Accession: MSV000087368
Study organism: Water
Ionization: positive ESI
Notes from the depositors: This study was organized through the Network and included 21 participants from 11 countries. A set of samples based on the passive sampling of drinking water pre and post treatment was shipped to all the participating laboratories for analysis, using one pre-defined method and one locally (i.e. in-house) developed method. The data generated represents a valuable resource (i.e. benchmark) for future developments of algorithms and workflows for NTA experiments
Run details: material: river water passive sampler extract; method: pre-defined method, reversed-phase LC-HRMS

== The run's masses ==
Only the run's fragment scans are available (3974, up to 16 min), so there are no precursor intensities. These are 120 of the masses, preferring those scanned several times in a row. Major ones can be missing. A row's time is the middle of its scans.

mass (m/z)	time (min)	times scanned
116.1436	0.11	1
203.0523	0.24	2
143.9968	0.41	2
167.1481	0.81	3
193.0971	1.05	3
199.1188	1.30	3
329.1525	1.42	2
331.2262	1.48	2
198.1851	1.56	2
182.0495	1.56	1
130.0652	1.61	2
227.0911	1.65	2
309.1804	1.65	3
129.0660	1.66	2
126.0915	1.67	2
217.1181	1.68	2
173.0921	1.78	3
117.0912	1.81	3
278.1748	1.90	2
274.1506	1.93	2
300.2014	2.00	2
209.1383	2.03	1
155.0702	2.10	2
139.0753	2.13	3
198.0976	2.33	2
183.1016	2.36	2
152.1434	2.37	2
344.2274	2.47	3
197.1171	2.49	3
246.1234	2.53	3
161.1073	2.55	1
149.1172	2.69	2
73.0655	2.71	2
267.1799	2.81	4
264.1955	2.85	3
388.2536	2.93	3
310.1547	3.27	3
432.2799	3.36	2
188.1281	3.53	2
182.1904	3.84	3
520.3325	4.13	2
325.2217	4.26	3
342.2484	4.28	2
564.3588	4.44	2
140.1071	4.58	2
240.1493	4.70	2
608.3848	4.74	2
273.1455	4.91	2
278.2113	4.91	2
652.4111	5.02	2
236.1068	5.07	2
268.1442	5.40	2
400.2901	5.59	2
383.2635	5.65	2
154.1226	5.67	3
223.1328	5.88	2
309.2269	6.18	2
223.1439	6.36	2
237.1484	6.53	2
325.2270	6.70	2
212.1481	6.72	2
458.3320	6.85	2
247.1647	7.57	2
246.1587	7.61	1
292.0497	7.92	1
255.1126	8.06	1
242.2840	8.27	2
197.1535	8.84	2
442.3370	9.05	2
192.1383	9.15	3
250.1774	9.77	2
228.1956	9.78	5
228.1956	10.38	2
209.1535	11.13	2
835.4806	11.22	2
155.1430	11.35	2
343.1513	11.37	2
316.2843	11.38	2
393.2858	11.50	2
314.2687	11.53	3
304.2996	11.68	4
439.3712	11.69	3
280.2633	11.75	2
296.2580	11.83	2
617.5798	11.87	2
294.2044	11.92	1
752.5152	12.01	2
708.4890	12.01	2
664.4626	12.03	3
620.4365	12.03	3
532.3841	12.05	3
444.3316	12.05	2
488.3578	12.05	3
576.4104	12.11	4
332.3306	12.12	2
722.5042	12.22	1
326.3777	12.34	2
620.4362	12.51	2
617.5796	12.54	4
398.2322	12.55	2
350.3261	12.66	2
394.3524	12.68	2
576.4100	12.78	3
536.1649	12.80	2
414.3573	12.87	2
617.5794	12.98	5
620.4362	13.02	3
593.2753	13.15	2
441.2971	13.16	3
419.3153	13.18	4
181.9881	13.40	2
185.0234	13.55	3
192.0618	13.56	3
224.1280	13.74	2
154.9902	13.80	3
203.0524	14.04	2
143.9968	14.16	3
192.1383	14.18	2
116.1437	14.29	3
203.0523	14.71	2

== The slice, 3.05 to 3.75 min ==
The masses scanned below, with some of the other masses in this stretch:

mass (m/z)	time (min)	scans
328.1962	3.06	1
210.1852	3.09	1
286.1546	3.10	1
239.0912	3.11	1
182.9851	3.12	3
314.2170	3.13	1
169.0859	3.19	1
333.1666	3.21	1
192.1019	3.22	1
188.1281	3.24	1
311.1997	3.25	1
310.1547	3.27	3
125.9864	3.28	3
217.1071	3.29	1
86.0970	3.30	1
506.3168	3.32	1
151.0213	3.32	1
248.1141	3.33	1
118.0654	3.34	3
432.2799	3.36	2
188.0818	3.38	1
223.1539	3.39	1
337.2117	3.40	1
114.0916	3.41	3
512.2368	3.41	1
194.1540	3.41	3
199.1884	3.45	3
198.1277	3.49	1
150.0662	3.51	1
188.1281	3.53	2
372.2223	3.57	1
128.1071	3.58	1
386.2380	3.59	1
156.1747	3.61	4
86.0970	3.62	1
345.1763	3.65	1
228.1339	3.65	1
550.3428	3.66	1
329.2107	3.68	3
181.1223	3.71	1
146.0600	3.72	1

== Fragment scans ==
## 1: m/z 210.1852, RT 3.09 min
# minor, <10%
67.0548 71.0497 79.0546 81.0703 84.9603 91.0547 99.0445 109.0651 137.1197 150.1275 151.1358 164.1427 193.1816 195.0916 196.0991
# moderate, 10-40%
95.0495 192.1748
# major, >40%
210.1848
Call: Ion formula probably C13H24NO+. Estimated probability 0.70.
Peak assignments:
m/z 67.0548 C5H7+
m/z 71.0497 C4H7O+
m/z 79.0546 C6H7+
m/z 81.0703 C6H9+
m/z 91.0547 C7H7+
m/z 95.0495 C6H7O+
m/z 109.0651 C7H9O+
m/z 150.1275 C10H16N+ (C3H8O lost)
m/z 164.1427 C11H18N+ (C2H6O lost)
m/z 192.1748 C13H22N+ (H2O lost)
m/z 210.1848 C13H24NO+ precursor

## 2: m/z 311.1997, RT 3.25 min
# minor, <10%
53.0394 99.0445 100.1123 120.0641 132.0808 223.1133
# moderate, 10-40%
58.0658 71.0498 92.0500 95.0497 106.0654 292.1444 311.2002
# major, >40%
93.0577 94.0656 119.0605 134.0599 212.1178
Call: The ion is C21H27O2+. This scan alone may not settle the call.

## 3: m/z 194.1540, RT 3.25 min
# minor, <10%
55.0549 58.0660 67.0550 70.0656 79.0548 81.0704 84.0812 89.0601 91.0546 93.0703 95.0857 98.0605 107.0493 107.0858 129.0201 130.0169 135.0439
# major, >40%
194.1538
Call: Ion formula probably C12H20NO+. This spectrum alone may not be enough to confirm it. Estimated probability 0.83.
Candidates for C12H19NO [M+H]+, with the chance of each:
1-azatricyclo[7.3.1.05,13]tridecan-2-one, O=C1CCC2CCCC3CCCN1C32 (0.12)
something else (0.88)
Peak assignments:
m/z 55.0549 C4H7+
m/z 58.0660 C3H8N+
m/z 67.0550 C5H7+
m/z 70.0656 C4H8N+
m/z 79.0548 C6H7+
m/z 81.0704 C6H9+
m/z 84.0812 C5H10N+
m/z 91.0546 C7H7+
m/z 93.0703 C7H9+
m/z 95.0857 C7H11+ (C5H9NO lost)
m/z 98.0605 C5H8NO+ (C7H12 lost)
m/z 107.0493 C7H7O+ (C5H13N lost)
m/z 107.0858 C8H11+ (C4H9NO lost)
m/z 194.1538 C12H20NO+ precursor

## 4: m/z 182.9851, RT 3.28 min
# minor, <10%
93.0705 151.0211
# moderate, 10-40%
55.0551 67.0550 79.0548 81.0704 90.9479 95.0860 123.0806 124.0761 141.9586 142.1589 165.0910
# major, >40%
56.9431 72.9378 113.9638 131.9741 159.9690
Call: No confident match or formula.

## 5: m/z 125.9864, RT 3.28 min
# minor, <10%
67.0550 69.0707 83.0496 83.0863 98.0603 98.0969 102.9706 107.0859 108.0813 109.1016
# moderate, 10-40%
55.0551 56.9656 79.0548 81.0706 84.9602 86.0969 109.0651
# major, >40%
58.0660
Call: No annotation.

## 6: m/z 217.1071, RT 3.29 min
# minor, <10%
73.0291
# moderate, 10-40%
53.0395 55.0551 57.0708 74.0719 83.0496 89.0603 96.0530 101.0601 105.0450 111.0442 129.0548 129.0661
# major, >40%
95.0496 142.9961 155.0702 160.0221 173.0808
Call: Mass differences fit C6H10O5 to 55.0551. By mass alone: 155.0702 C8H11O3+, 129.0548 C6H9O3+, 111.0442 C6H7O2+, 105.0450 C6H5N2+, 101.0601 C5H9O2+, 95.0496 C6H7O+, 89.0603 C4H9O2+, 83.0496 C5H7O+, 74.0719 C2H8N3+. Possible markers: 89.0603 (polyethylene glycol unit).

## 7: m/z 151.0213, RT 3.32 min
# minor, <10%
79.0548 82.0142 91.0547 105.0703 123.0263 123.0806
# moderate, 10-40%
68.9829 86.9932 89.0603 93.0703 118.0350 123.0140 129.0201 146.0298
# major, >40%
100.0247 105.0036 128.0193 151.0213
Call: Likely magnesium adduct ion: MgC4H8O3Na+. Estimated probability 0.55.

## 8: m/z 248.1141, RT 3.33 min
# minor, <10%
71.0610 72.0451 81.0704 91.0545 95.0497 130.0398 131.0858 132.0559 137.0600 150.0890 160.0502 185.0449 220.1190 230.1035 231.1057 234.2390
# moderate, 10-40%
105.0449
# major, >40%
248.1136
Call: Ion formula probably C11H14N5O2+. Estimated probability 0.84.
Peak assignments:
m/z 71.0610 C3H7N2+
m/z 72.0451 C3H6NO+
m/z 81.0704 C6H9+
m/z 91.0545 C7H7+
m/z 95.0497 C6H7O+
m/z 105.0449 C6H5N2+
m/z 130.0398 C7H4N3+
m/z 132.0559 C7H6N3+
m/z 137.0600 C8H9O2+
m/z 160.0502 C8H6N3O+ (C3H8N2O lost)
m/z 220.1190 C10H14N5O+ (CO lost)
m/z 230.1035 C11H12N5O+ (H2O lost)
m/z 248.1136 C11H14N5O2+ precursor

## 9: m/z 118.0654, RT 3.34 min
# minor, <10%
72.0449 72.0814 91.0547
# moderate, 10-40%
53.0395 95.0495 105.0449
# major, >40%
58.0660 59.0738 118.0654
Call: The ion is C8H8N+.

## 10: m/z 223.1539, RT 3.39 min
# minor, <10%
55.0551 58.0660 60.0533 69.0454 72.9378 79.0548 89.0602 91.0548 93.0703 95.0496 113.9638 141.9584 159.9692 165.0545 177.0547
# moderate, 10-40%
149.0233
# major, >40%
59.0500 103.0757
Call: Tentatively Tetraglyme, COCCOCCOCCOCCOC or a related isomer (C10H22O5, [M+H]+). Estimated probability 0.62.
Candidates for C10H22O5 [M+H]+, with the chance of each:
Tetraglyme, COCCOCCOCCOCCOC (0.49)
something else (0.51)
Peak assignments:
m/z 59.0500 C3H7O+
m/z 79.0548 C6H7+
m/z 91.0548 C7H7+
m/z 93.0703 C7H9+
m/z 103.0757 C5H11O2+

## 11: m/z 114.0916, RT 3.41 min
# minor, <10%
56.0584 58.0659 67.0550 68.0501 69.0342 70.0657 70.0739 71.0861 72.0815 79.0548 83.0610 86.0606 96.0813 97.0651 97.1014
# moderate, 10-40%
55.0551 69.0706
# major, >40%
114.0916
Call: [M+H]+ of C6H11NO; best candidate, uncertain: Caprolactam, OC1=NCCCCC1. Estimated probability 0.54.
Candidates for C6H11NO [M+H]+, with the chance of each:
Caprolactam, OC1=NCCCCC1 (0.54)
Cyclohexanone oxime, ON=C1CCCCC1 (0.07)
something else (0.39)
Peak assignments:
m/z 55.0551 C4H7+ (C2H5NO lost)
m/z 58.0659 C3H8N+ (C3H4O lost)
m/z 67.0550 C5H7+ (CH5NO lost)
m/z 68.0501 C4H6N+ (C2H6O lost)
m/z 69.0706 C5H9+ (CH3NO lost)
m/z 70.0657 C4H8N+ (C2H4O lost)
m/z 71.0861 C5H11+ (HNCO lost)
m/z 72.0815 C4H10N+ (C2H2O lost)
m/z 79.0548 C6H7+ (H2O + NH3 lost)
m/z 86.0606 C4H8NO+ (C2H4 lost)
m/z 96.0813 C6H10N+ (H2O lost)
m/z 97.0651 C6H9O+ (NH3 lost)
m/z 114.0916 C6H12NO+ precursor

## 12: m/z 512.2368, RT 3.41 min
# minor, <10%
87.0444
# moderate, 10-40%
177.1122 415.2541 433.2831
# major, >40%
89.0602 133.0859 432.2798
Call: The ion is C18H42NO13S+. Estimated probability 0.92.
Peak assignments:
m/z 87.0444 C4H7O2+
m/z 89.0602 C4H9O2+
m/z 133.0859 C6H13O3+
m/z 177.1122 C8H17O4+
m/z 415.2541 C18H39O10+ (H3NO3S lost)

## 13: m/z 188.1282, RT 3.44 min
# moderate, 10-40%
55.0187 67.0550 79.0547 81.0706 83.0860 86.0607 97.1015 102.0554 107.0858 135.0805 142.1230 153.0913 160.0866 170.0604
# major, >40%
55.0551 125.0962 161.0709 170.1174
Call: Ion C9H18NO3+, likely [M+H]+ of C9H17NO3; structure open. Estimated probability 0.89.
Candidates for C9H17NO3 [M+H]+, with the chance of each:
9-amino-9-oxononanoic acid, NC(=O)CCCCCCCC(=O)O (0.41)
something else (0.59)
Peak assignments:
m/z 55.0187 C3H3O+
m/z 55.0551 C4H7+
m/z 67.0550 C5H7+
m/z 79.0547 C6H7+
m/z 81.0706 C6H9+
m/z 83.0860 C6H11+
m/z 86.0607 C4H8NO+
m/z 97.1015 C7H13+ (C2H5NO3 lost)
m/z 102.0554 C4H8NO2+ (C5H10O lost)
m/z 107.0858 C8H11+
m/z 125.0962 C8H13O+ (CH5NO2 lost)
m/z 135.0805 C9H11O+ (2 H2O + NH3 lost)
m/z 142.1230 C8H16NO+ (CH2O2 lost)
m/z 153.0913 C9H13O2+ (H2O + NH3 lost)
m/z 170.1174 C9H16NO2+ (H2O lost)

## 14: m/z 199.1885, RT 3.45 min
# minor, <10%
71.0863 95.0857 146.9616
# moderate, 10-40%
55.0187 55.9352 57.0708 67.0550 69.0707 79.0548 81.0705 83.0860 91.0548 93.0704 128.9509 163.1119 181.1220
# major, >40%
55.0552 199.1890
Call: The ion is C12H24NO+. What was isolated is the M+1 isotope of that ion. Estimated probability 0.98.

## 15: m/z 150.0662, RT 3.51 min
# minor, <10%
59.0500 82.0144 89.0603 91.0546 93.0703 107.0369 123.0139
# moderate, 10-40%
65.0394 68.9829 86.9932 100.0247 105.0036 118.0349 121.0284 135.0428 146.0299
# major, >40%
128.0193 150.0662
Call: By mass alone: 121.0284 C7H5O2+, 93.0703 C7H9+, 91.0546 C7H7+, 89.0603 C4H9O2+.

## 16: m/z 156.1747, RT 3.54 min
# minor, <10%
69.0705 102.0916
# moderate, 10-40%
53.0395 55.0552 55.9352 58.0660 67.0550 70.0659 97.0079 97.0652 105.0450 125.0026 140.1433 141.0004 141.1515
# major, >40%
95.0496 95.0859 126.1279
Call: Ion formula probably C10H22N+. Much of the strong signal is not assigned to this ion.

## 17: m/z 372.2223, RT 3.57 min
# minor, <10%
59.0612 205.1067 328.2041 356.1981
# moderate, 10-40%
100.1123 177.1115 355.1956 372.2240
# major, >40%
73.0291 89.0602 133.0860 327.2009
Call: Ion C15H34NO9+, likely [M+NH4]+ of C15H30O9; structure open. Estimated probability 0.97. Class: Carboxylic acids and derivatives.
Candidates for C15H30O9 [M+NH4]+, with the chance of each:
O=COCCOCCOCCOCCOCCOCCOCCO (in silico) (0.22)
O=C(O)CCOCCOCCOCCOCCOCCOCCO (0.05)
something else (0.73)
Peak assignments:
m/z 73.0291 C3H5O2+
m/z 89.0602 C4H9O2+
m/z 133.0860 C6H13O3+
m/z 177.1115 C8H17O4+
m/z 372.2240 C15H34NO9+ precursor

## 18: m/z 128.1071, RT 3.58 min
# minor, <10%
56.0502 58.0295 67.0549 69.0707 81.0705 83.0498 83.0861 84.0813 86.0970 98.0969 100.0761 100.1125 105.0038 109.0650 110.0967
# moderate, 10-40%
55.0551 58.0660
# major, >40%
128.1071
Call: Ion C7H14NO+, likely [M+H]+ of C7H13NO; structure open. Estimated probability 0.87.
Candidates for C7H13NO [M+H]+, with the chance of each:
azepane-1-carbaldehyde, O=CN1CCCCCC1 (0.07)
azocan-2-one, O=C1CCCCCCN1 (0.03)
something else (0.90)
Peak assignments:
m/z 55.0551 C4H7+ (C3H7NO lost)
m/z 56.0502 C3H6N+ (C4H8O lost)
m/z 58.0295 C2H4NO+ (C5H10 lost)
m/z 58.0660 C3H8N+ (C4H6O lost)
m/z 67.0549 C5H7+ (C2H7NO lost)
m/z 69.0707 C5H9+ (C2H5NO lost)
m/z 81.0705 C6H9+ (CH5NO lost)
m/z 83.0498 C5H7O+ (C2H7N lost)
m/z 83.0861 C6H11+ (CH3NO lost)
m/z 84.0813 C5H10N+ (C2H4O lost)
m/z 86.0970 C5H12N+ (C2H2O lost)
m/z 98.0969 C6H12N+ (CH2O lost)
m/z 100.0761 C5H10NO+ (C2H4 lost)
m/z 100.1125 C6H14N+ (CO lost)
m/z 110.0967 C7H12N+ (H2O lost)
m/z 128.1071 C7H14NO+ precursor

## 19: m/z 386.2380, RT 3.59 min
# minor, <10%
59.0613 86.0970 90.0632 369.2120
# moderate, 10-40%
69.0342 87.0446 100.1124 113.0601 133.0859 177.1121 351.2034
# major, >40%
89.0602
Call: Ion C16H36NO9+, likely [M+NH4]+ of C16H32O9; structure open. Estimated probability 0.95.
Peak assignments:
m/z 69.0342 C4H5O+
m/z 87.0446 C4H7O2+
m/z 89.0602 C4H9O2+
m/z 113.0601 C6H9O2+
m/z 133.0859 C6H13O3+
m/z 177.1121 C8H17O4+
m/z 369.2120 C16H33O9+ (NH3 lost)

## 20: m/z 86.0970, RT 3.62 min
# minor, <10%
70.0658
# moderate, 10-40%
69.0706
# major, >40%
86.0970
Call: The ion is C5H12N+. Estimated probability 0.91.
Peak assignments:
m/z 69.0706 C5H9+ (NH3 lost)
m/z 70.0658 C4H8N+ (CH4 lost)
m/z 86.0970 C5H12N+ precursor

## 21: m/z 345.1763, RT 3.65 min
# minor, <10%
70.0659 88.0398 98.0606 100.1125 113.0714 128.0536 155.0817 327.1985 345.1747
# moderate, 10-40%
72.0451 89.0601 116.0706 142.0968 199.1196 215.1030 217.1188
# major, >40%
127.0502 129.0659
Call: Ion formula probably C14H25N4O6+. Estimated probability 0.55.
Peak assignments:
m/z 70.0659 C4H8N+
m/z 72.0451 C3H6NO+
m/z 88.0398 C3H6NO2+
m/z 89.0601 C4H9O2+
m/z 98.0606 C5H8NO+
m/z 100.1125 C6H14N+
m/z 113.0714 C5H9N2O+
m/z 116.0706 C5H10NO2+
m/z 127.0502 C5H7N2O2+
m/z 129.0659 C5H9N2O2+
m/z 142.0968 C6H12N3O+
m/z 155.0817 C7H11N2O2+
m/z 199.1196 C8H15N4O2+
m/z 215.1030 C9H15N2O4+
m/z 217.1188 C9H17N2O4+
m/z 345.1747 C14H25N4O6+ precursor

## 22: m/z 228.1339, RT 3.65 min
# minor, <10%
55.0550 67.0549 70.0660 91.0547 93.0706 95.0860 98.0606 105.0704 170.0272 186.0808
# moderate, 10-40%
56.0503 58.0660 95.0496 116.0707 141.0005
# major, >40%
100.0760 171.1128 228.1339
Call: Ion formula probably C10H18N3O3+. This spectrum alone may not be enough to confirm it. Estimated probability 0.66.
Candidates for C10H17N3O3 [M+H]+, with the chance of each:
CNC(=O)C(C)NC(=O)C1CCCN1C=O (in silico) (0.12)
something else (0.88)
Peak assignments:
m/z 55.0550 C4H7+
m/z 56.0503 C3H6N+
m/z 58.0660 C3H8N+
m/z 67.0549 C5H7+
m/z 91.0547 C7H7+
m/z 93.0706 C7H9+
m/z 95.0496 C6H7O+
m/z 98.0606 C5H8NO+
m/z 100.0760 C5H10NO+
m/z 105.0704 C8H9+
m/z 116.0707 C5H10NO2+
m/z 171.1128 C8H15N2O2+ (C2H3NO lost)
m/z 228.1339 C10H18N3O3+ precursor

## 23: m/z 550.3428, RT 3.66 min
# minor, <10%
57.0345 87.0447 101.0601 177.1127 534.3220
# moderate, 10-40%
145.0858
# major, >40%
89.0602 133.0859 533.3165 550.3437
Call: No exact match. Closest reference: dodecaethylene glycol, OCCOCCOCCOCCOCCOCCOCCOCCOCCOCCOCCOCCO ([M+NH4]+ 564.3590), shifted by -14.0157 (-CH2). So [M+NH4]+ of C23H48O13. Most simply one CH2 fewer (demethylated form or lower homolog), position undetermined. The link is tentative.
Peak assignments:
m/z 87.0447 C4H7O2+
m/z 89.0602 C4H9O2+
m/z 133.0859 C6H13O3+
m/z 177.1127 C8H17O4+
m/z 533.3165 C23H49O13+ (NH3 lost)
m/z 550.3437 C23H52NO13+ precursor

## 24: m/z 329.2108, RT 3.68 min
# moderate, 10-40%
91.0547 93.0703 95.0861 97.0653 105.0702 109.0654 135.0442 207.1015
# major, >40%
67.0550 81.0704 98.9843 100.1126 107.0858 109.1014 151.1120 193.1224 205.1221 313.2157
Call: The ion is C21H29O3+. Estimated probability 0.98.
Peak assignments:
m/z 67.0550 C5H7+
m/z 81.0704 C6H9+
m/z 91.0547 C7H7+
m/z 93.0703 C7H9+
m/z 95.0861 C7H11+
m/z 97.0653 C6H9O+
m/z 105.0702 C8H9+
m/z 107.0858 C8H11+
m/z 109.0654 C7H9O+
m/z 109.1014 C8H13+
m/z 135.0442 C8H7O2+
m/z 151.1120 C10H15O+
m/z 193.1224 C12H17O2+
m/z 205.1221 C13H17O2+
m/z 207.1015 C12H15O3+

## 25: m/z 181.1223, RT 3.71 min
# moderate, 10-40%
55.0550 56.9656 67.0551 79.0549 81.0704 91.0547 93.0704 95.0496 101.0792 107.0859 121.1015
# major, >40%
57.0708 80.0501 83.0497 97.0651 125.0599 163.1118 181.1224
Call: Ion C11H17O2+, likely [M+H]+ of C11H16O2; structure open. Estimated probability 0.91.
Peak assignments:
m/z 55.0550 C4H7+
m/z 57.0708 C4H9+
m/z 67.0551 C5H7+
m/z 79.0549 C6H7+
m/z 81.0704 C6H9+
m/z 83.0497 C5H7O+ (C6H10O lost)
m/z 91.0547 C7H7+ (C4H10O2 lost)
m/z 93.0704 C7H9+ (C4H8O2 lost)
m/z 95.0496 C6H7O+ (C5H10O lost)
m/z 97.0651 C6H9O+ (C5H8O lost)
m/z 107.0859 C8H11+ (C3H6O2 lost)
m/z 121.1015 C9H13+ (C2H4O2 lost)
m/z 125.0599 C7H9O2+ (C4H8 lost)
m/z 163.1118 C11H15O+ (H2O lost)
m/z 181.1224 C11H17O2+ precursor

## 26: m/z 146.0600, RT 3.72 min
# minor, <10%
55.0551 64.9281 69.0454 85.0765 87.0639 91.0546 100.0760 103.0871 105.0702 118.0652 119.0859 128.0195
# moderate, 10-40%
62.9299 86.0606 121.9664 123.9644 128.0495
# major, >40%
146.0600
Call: Ion formula probably C9H8NO+.

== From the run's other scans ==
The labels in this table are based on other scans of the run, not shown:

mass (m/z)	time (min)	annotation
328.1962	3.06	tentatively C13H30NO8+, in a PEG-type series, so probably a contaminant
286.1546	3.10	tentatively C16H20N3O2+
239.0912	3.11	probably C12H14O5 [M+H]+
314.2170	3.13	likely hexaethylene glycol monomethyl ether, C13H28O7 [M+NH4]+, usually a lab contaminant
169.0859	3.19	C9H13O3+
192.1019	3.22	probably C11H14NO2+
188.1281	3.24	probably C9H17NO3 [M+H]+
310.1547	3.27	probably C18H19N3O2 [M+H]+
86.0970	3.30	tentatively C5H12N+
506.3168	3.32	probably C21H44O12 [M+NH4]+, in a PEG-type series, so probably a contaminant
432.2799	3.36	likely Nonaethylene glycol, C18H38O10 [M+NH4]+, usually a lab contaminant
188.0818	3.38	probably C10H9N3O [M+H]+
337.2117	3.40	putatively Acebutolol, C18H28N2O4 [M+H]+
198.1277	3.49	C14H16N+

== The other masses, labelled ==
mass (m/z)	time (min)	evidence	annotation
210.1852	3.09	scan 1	tentatively C13H24NO+
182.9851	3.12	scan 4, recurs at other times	not assigned (perhaps background, or a peak's tail)
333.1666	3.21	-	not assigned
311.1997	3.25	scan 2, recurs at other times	probably C21H27O2+ (perhaps background, or a peak's tail)
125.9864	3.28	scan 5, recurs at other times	not assigned (perhaps background, or a peak's tail)
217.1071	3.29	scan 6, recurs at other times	not assigned (perhaps background, or a peak's tail)
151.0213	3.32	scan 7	probably a magnesium adduct ion
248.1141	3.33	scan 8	tentatively C11H14N5O2+
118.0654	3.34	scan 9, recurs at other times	probably C8H8N+ (perhaps background, or a peak's tail)
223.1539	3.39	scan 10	tentatively Tetraglyme or an isomer, C10H22O5 [M+H]+, usually a lab contaminant
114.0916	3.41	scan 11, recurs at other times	tentatively Caprolactam, C6H11NO [M+H]+, usually a lab contaminant (perhaps background, or a peak's tail)
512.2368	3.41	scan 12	C18H42NO13S+, in a PEG-type series, so probably a contaminant
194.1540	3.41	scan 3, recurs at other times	tentatively C12H20NO+ (perhaps background, or a peak's tail)
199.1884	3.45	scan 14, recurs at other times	perhaps an isotope peak of C12H24NO+ (perhaps background, or a peak's tail)
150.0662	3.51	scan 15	not assigned
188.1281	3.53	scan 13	probably C9H17NO3 [M+H]+
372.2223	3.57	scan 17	probably C15H30O9 [M+NH4]+, in a PEG-type series, so probably a contaminant
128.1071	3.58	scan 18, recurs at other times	probably C7H13NO [M+H]+ (perhaps background, or a peak's tail)
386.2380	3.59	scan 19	probably C16H32O9 [M+NH4]+, in a PEG-type series, so probably a contaminant
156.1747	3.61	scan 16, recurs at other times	tentatively C10H22N+ (the spectrum may be mixed) (perhaps background, or a peak's tail)
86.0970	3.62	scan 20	C5H12N+
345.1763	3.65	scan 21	tentatively C14H25N4O6+
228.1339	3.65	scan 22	tentatively C10H18N3O3+
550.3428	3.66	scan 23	probably C23H48O13 [M+NH4]+, in a PEG-type series, so probably a contaminant
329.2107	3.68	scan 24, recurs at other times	C21H29O3+ (perhaps background, or a peak's tail)
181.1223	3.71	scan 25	probably C11H16O2 [M+H]+
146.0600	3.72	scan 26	tentatively C9H8NO+